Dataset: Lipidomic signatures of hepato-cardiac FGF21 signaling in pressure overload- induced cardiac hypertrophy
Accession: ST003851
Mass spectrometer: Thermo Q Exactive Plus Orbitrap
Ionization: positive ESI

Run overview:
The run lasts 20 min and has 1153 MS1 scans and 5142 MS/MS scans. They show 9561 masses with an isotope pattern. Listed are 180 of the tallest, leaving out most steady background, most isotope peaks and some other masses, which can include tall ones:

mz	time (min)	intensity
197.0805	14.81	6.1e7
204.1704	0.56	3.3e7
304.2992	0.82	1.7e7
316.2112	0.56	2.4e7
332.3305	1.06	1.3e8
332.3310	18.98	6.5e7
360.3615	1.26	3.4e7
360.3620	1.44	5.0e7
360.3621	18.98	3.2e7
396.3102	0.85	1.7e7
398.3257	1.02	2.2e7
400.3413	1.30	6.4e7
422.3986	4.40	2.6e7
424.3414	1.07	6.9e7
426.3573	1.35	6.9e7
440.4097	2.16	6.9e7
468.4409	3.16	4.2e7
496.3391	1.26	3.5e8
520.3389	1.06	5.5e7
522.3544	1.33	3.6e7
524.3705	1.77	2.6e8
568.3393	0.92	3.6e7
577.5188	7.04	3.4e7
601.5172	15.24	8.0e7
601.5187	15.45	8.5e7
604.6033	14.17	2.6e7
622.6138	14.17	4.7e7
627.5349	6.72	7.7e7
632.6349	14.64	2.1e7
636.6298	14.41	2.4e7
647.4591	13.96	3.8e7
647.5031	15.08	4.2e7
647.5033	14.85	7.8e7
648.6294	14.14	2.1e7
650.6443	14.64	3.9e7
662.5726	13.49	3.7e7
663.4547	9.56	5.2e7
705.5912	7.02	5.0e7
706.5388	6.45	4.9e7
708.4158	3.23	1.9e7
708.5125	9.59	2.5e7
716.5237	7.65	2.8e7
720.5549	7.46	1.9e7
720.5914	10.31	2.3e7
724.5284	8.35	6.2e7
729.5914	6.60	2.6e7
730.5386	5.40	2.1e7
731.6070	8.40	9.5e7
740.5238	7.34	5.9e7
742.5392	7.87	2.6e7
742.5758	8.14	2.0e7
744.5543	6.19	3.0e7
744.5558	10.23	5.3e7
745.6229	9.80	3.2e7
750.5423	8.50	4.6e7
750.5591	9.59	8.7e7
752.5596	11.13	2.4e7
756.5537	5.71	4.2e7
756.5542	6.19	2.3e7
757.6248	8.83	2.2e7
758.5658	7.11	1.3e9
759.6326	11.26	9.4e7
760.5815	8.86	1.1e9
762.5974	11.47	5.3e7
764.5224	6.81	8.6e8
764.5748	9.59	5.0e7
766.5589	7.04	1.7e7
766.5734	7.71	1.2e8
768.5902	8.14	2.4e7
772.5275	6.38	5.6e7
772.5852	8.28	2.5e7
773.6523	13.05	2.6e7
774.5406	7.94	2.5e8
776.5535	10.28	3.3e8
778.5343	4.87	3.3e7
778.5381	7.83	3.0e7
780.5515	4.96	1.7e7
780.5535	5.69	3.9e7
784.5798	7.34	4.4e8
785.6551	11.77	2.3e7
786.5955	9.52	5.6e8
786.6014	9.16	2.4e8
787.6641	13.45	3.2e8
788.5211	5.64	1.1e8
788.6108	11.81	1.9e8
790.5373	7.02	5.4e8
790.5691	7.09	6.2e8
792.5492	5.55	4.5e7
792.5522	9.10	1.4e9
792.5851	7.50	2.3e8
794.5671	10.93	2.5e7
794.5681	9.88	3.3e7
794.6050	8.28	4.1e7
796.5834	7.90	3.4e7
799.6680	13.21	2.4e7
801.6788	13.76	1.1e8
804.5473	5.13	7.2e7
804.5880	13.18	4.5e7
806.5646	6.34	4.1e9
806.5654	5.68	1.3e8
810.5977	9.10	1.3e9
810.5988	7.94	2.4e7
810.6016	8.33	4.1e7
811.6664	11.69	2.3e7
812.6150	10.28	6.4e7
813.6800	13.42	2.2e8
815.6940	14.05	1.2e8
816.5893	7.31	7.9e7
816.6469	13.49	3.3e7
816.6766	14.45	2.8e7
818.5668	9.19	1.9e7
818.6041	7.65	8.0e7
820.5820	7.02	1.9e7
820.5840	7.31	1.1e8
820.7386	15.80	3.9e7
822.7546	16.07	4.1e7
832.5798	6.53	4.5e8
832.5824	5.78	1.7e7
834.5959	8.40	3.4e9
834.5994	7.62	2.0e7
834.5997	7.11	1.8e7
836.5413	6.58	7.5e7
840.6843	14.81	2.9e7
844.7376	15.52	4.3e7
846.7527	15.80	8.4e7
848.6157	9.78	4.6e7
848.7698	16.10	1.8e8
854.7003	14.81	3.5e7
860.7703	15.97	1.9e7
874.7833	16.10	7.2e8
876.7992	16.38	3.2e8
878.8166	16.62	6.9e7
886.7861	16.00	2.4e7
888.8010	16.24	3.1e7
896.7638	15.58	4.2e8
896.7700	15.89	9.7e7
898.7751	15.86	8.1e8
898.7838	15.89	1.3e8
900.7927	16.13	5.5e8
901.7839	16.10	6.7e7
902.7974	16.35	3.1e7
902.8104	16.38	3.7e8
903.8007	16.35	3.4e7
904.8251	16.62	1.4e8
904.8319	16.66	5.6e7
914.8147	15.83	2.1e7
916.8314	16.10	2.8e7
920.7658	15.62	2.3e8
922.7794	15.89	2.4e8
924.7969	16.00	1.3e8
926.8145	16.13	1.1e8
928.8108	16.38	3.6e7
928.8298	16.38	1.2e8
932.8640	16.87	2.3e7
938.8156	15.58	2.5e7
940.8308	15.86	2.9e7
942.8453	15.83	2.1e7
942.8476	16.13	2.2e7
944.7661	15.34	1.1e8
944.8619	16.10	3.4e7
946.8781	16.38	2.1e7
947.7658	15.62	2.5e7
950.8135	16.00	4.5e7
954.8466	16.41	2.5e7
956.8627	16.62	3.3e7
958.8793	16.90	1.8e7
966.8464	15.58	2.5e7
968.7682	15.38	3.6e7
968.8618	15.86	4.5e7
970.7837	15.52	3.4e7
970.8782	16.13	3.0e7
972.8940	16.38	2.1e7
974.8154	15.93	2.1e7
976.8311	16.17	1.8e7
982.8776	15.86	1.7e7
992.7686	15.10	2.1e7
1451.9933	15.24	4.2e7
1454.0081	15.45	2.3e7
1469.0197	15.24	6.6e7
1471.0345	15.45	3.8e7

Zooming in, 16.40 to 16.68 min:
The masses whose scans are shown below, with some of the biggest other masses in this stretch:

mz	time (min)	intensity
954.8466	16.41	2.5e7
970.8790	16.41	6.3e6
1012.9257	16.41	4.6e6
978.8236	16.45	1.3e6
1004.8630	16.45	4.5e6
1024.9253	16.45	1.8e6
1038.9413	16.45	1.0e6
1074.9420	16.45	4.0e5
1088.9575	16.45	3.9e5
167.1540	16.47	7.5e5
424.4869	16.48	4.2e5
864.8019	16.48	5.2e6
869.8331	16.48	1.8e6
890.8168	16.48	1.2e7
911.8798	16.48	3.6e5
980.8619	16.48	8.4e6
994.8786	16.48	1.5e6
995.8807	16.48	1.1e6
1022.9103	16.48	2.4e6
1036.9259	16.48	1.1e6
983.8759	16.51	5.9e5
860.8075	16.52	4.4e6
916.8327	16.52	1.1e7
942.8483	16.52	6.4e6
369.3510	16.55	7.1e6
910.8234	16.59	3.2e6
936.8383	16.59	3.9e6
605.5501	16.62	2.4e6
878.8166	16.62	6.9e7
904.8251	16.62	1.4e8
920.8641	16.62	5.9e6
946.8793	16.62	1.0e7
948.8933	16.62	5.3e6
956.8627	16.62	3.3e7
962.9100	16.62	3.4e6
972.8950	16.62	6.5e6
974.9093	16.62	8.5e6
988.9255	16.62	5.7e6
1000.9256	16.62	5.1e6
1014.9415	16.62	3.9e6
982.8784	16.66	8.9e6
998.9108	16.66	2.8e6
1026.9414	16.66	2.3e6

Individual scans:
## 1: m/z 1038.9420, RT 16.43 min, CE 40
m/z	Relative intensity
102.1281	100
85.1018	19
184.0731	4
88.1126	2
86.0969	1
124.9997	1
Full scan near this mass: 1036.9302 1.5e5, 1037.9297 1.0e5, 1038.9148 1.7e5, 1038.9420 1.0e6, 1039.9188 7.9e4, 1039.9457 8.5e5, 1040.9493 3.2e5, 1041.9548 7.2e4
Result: Fragments with one fitting formula: 102.1281 C6H16N+, 85.1018 C6H13+.

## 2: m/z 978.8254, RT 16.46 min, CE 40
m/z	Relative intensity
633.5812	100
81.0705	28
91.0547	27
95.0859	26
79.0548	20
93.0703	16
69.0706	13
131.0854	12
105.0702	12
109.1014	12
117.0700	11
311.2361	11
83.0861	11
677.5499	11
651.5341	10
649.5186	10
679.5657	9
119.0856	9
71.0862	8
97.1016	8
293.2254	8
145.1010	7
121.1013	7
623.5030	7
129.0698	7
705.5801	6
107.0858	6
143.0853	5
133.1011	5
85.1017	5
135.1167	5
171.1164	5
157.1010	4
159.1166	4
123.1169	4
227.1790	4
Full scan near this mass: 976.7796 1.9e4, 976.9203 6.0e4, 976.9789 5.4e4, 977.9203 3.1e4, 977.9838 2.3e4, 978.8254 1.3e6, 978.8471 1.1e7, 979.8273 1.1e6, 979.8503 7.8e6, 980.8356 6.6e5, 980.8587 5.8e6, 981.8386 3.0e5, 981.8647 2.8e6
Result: Fragments with one fitting formula: 145.1010 C11H13+, 143.0853 C11H11+, 133.1011 C10H13+, 131.0854 C10H11+, 129.0698 C10H9+, 121.1013 C9H13+, 119.0856 C9H11+, 117.0700 C9H9+, 109.1014 C8H13+, 107.0858 C8H11+, 105.0702 C8H9+, 97.1016 C7H13+, 95.0859 C7H11+, 93.0703 C7H9+, 91.0547 C7H7+, 83.0861 C6H11+, 81.0705 C6H9+, 79.0548 C6H7+, 71.0862 C5H11+, 69.0706 C5H9+. Often a marker: 91.0547 (benzyl or tropylium); isomers are possible. The spectrum may be mixed.

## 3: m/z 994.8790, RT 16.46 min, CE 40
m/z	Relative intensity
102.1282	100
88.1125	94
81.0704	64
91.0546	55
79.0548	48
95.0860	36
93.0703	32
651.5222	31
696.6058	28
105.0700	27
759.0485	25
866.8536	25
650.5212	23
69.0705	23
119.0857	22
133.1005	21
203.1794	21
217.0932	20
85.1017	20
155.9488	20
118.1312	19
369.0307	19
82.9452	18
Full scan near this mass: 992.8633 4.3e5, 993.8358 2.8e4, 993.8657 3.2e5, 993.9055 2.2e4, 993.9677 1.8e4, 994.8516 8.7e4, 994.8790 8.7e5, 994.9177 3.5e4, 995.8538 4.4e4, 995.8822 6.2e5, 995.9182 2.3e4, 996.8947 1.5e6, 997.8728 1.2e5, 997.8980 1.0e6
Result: Tentative composition C64H116NO6+. (p = 0.73).
Peak formulas, by exact mass:
- 69.0705 C5H9+
- 79.0548 C6H7+
- 81.0704 C6H9+
- 85.1017 C6H13+
- 91.0546 C7H7+
- 93.0703 C7H9+
- 95.0860 C7H11+
- 105.0700 C8H9+
- 119.0857 C9H11+
- 203.1794 C15H23+
- 651.5222 C42H69NO4+•
- 696.6058 C46H80O4+•

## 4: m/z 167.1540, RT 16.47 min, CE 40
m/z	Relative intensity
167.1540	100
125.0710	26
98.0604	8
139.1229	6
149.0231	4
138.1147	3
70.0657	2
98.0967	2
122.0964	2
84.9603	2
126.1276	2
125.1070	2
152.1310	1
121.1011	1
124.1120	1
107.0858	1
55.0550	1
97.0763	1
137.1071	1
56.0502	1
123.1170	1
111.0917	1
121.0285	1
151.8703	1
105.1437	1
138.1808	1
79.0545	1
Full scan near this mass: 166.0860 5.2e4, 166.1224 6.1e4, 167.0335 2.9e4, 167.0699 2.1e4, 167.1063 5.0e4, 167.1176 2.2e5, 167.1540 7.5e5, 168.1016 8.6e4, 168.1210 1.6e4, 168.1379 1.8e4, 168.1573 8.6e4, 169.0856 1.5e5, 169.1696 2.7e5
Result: Tentative composition C10H19N2+.

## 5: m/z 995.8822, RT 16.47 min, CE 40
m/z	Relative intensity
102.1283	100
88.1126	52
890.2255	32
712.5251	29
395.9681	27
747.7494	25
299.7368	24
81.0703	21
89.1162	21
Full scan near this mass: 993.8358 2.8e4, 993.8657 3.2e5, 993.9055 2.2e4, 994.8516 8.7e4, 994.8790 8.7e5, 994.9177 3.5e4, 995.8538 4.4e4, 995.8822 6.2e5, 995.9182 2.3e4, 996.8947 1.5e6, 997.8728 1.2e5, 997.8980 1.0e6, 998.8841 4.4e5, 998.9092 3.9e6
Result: Tentative composition C64H116NO6+. The selected precursor is its M+1 isotope peak. (p = 0.71)

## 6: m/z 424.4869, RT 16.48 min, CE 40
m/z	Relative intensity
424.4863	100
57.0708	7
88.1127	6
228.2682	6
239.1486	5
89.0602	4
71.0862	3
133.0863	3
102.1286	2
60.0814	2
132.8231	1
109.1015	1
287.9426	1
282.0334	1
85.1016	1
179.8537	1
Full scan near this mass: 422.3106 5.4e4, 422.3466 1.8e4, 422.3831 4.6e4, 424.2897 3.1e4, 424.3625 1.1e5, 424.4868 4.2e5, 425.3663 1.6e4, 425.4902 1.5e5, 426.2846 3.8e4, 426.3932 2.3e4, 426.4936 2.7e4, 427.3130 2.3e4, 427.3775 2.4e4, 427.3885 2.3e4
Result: Tentative composition C29H62N+. This scan alone may not settle the call. (p = 0.75).
Peak formulas, by exact mass:
- 57.0708 C4H9+
- 60.0814 C3H10N+
- 71.0862 C5H11+
- 85.1016 C6H13+
- 88.1127 C5H14N+
- 102.1286 C6H16N+
- 228.2682 C15H34N+ loss of C14H28
- 424.4863 C29H62N+ (precursor)

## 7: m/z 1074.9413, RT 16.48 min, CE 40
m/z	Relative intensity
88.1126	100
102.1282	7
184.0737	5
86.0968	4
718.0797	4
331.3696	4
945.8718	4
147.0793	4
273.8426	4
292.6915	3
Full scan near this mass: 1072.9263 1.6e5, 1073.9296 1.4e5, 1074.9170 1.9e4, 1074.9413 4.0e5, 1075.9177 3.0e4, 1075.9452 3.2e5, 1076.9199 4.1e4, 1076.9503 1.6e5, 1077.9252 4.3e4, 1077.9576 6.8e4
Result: Fragments with one fitting formula: 102.1282 C6H16N+, 88.1126 C5H14N+.

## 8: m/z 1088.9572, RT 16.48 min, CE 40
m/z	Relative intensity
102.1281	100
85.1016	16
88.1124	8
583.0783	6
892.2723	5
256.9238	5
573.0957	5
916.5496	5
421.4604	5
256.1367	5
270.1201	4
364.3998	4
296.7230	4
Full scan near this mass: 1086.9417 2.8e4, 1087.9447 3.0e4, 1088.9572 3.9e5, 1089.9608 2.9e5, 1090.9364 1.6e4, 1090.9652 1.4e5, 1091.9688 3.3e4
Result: Fragments with one fitting formula: 102.1281 C6H16N+, 88.1124 C5H14N+, 85.1016 C6H13+.

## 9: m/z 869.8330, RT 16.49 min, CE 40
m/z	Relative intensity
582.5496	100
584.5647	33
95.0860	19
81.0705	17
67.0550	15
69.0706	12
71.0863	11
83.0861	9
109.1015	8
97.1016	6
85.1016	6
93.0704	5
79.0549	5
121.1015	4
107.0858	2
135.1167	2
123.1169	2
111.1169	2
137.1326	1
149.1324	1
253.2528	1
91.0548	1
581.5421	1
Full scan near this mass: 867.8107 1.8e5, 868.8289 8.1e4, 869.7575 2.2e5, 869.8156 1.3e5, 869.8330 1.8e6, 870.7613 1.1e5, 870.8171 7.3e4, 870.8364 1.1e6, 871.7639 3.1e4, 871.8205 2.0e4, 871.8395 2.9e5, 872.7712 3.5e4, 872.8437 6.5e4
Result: Fragments with one fitting formula: 109.1015 C8H13+, 97.1016 C7H13+, 95.0860 C7H11+, 85.1016 C6H13+, 83.0861 C6H11+, 81.0705 C6H9+, 71.0863 C5H11+, 69.0706 C5H9+, 67.0550 C5H7+.

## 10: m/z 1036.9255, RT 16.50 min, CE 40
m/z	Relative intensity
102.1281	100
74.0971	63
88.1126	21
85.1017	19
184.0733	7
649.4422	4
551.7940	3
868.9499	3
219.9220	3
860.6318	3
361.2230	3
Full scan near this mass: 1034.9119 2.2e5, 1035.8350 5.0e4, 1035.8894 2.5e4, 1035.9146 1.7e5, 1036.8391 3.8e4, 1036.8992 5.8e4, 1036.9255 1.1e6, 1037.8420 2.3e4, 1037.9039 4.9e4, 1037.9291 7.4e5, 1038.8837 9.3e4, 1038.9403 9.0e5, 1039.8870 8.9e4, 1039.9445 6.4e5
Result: Fragments with one fitting formula: 102.1281 C6H16N+, 88.1126 C5H14N+, 85.1017 C6H13+, 74.0971 C4H12N+.

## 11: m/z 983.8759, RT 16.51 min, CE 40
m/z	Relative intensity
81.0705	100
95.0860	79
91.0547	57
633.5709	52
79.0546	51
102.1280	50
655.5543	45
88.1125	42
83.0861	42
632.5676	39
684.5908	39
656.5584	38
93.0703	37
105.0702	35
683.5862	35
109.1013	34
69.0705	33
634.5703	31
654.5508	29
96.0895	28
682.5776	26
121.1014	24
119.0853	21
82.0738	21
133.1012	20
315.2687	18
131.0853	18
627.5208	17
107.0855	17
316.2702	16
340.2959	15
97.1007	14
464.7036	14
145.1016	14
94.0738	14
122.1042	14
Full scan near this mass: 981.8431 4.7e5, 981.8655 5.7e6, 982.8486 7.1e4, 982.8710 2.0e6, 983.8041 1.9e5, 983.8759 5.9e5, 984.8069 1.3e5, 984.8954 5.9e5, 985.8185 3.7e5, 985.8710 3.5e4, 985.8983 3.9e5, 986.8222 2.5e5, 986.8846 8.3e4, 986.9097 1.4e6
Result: Tentative composition C63H116NO6+. The selected precursor is its M+1 isotope peak. (p = 0.86)

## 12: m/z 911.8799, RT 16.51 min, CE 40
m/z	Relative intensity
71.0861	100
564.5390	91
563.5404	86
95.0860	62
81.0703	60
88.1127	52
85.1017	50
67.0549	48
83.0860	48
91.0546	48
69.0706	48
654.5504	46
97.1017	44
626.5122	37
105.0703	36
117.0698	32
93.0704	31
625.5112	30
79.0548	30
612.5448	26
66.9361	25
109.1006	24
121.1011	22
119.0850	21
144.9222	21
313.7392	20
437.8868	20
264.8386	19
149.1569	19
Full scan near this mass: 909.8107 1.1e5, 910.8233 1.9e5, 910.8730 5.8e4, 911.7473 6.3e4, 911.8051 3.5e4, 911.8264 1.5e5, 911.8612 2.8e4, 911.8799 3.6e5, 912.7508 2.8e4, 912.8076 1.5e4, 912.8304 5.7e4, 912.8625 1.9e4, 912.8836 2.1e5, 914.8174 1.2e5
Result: Tentative composition C56H115N2O6+. This ion alone may not settle the call. (p = 0.74).
Peak formulas, by exact mass:
- 67.0549 C5H7+
- 69.0706 C5H9+
- 71.0861 C5H11+
- 79.0548 C6H7+
- 81.0703 C6H9+
- 83.0860 C6H11+
- 85.1017 C6H13+
- 88.1127 C5H14N+
- 91.0546 C7H7+
- 93.0704 C7H9+
- 95.0860 C7H11+
- 97.1017 C7H13+
- 105.0703 C8H9+
- 109.1006 C8H13+
- 117.0698 C9H9+
- 119.0850 C9H11+
- 121.1011 C9H13+

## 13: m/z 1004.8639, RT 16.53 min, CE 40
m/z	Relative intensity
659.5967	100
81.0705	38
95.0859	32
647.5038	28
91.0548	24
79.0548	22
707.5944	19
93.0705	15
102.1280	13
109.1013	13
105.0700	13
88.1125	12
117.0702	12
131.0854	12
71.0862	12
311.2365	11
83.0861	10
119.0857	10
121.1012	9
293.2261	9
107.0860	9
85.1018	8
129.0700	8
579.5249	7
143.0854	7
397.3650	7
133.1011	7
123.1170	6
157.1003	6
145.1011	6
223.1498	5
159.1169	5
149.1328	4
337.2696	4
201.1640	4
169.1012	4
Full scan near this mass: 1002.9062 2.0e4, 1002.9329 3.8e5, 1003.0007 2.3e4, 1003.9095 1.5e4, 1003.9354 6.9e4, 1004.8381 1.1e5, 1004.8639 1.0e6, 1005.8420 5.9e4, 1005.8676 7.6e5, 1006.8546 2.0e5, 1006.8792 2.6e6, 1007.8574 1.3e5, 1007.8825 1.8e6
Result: The ion is C65H114NO6+. (p = 0.99).
Peak formulas, by exact mass:
- 71.0862 C5H11+
- 79.0548 C6H7+
- 81.0705 C6H9+
- 83.0861 C6H11+
- 85.1018 C6H13+
- 91.0548 C7H7+
- 93.0705 C7H9+
- 95.0859 C7H11+
- 105.0700 C8H9+
- 107.0860 C8H11+
- 109.1013 C8H13+
- 117.0702 C9H9+
- 119.0857 C9H11+
- 121.1012 C9H13+
- 123.1170 C9H15+
- 129.0700 C10H9+
- 131.0854 C10H11+
- 133.1011 C10H13+
- 143.0854 C11H11+
- 145.1011 C11H13+
- 149.1328 C11H17+
- 159.1169 C12H15+
- 223.1498 C17H19+
- 293.2261 C22H29+
- 311.2365 C22H31O+
- 647.5038 C43H67O4+
- 659.5967 C43H79O4+

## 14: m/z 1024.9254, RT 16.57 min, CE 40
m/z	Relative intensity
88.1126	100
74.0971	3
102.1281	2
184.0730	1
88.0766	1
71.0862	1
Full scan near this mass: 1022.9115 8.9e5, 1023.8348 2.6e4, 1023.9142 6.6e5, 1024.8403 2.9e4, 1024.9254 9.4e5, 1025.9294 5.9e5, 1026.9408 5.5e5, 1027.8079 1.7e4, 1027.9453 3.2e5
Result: Tentative composition C66H122NO6+. This scan alone may not settle the call. (p = 0.70)

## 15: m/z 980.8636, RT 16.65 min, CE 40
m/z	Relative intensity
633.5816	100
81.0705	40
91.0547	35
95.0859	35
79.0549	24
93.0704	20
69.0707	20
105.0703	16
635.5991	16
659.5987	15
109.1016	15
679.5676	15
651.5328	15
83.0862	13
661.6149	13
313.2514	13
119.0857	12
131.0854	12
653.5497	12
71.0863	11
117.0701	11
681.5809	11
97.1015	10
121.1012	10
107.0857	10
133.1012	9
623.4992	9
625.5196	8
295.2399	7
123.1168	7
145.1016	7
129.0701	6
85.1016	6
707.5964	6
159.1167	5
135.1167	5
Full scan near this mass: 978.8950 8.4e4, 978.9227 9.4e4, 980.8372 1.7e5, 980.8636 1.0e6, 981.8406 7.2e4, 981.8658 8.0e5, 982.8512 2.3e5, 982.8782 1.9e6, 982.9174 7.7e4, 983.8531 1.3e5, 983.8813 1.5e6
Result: Tentative composition C63H114NO6+.
Peak formulas, by exact mass:
- 69.0707 C5H9+
- 71.0863 C5H11+
- 79.0549 C6H7+
- 81.0705 C6H9+
- 83.0862 C6H11+
- 85.1016 C6H13+
- 91.0547 C7H7+
- 93.0704 C7H9+
- 95.0859 C7H11+
- 97.1015 C7H13+
- 105.0703 C8H9+
- 107.0857 C8H11+
- 109.1016 C8H13+
- 117.0701 C9H9+
- 119.0857 C9H11+
- 121.1012 C9H13+
- 123.1168 C9H15+
- 129.0701 C10H9+
- 131.0854 C10H11+
- 133.1012 C10H13+
- 135.1167 C10H15+
- 145.1016 C11H13+
- 159.1167 C12H15+
- 625.5196 C41H69O4+
- 633.5816 C41H77O4+
- 635.5991 C41H79O4+
- 651.5328 C43H71O4+
- 653.5497 C43H73O4+
- 659.5987 C43H79O4+
- 661.6149 C43H81O4+
- 679.5676 C45H75O4+
- 681.5809 C45H77O4+
- 707.5964 C47H79O4+

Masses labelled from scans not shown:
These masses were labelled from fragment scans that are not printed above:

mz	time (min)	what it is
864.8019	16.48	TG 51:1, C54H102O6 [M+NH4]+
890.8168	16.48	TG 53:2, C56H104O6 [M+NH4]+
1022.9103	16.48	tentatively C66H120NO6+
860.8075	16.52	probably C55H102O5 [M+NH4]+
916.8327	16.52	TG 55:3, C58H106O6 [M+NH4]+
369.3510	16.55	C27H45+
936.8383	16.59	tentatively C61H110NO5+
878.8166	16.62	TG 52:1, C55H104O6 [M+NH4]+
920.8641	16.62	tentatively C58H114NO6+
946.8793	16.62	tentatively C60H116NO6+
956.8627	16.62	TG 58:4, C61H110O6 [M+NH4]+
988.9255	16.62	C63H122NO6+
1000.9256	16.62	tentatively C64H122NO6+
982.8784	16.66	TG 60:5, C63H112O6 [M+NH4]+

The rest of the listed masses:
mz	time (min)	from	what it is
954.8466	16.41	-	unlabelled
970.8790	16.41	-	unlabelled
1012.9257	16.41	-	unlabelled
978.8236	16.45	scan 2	unlabelled
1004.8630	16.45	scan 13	C65H114NO6+
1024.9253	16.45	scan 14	tentatively C66H122NO6+
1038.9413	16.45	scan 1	unlabelled
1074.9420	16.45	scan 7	unlabelled
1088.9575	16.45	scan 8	unlabelled
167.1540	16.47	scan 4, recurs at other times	tentatively C10H19N2+ (perhaps background, or a peak's tail)
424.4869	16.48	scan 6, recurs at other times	tentatively C29H62N+ (perhaps background, or a peak's tail)
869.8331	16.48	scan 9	unlabelled
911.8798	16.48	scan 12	tentatively C56H115N2O6+
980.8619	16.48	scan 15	tentatively C63H114NO6+
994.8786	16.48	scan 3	tentatively C64H116NO6+
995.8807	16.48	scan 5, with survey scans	probably an isotope peak of 994.8786
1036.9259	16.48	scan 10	unlabelled
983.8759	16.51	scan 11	perhaps an isotope peak of C63H116NO6+
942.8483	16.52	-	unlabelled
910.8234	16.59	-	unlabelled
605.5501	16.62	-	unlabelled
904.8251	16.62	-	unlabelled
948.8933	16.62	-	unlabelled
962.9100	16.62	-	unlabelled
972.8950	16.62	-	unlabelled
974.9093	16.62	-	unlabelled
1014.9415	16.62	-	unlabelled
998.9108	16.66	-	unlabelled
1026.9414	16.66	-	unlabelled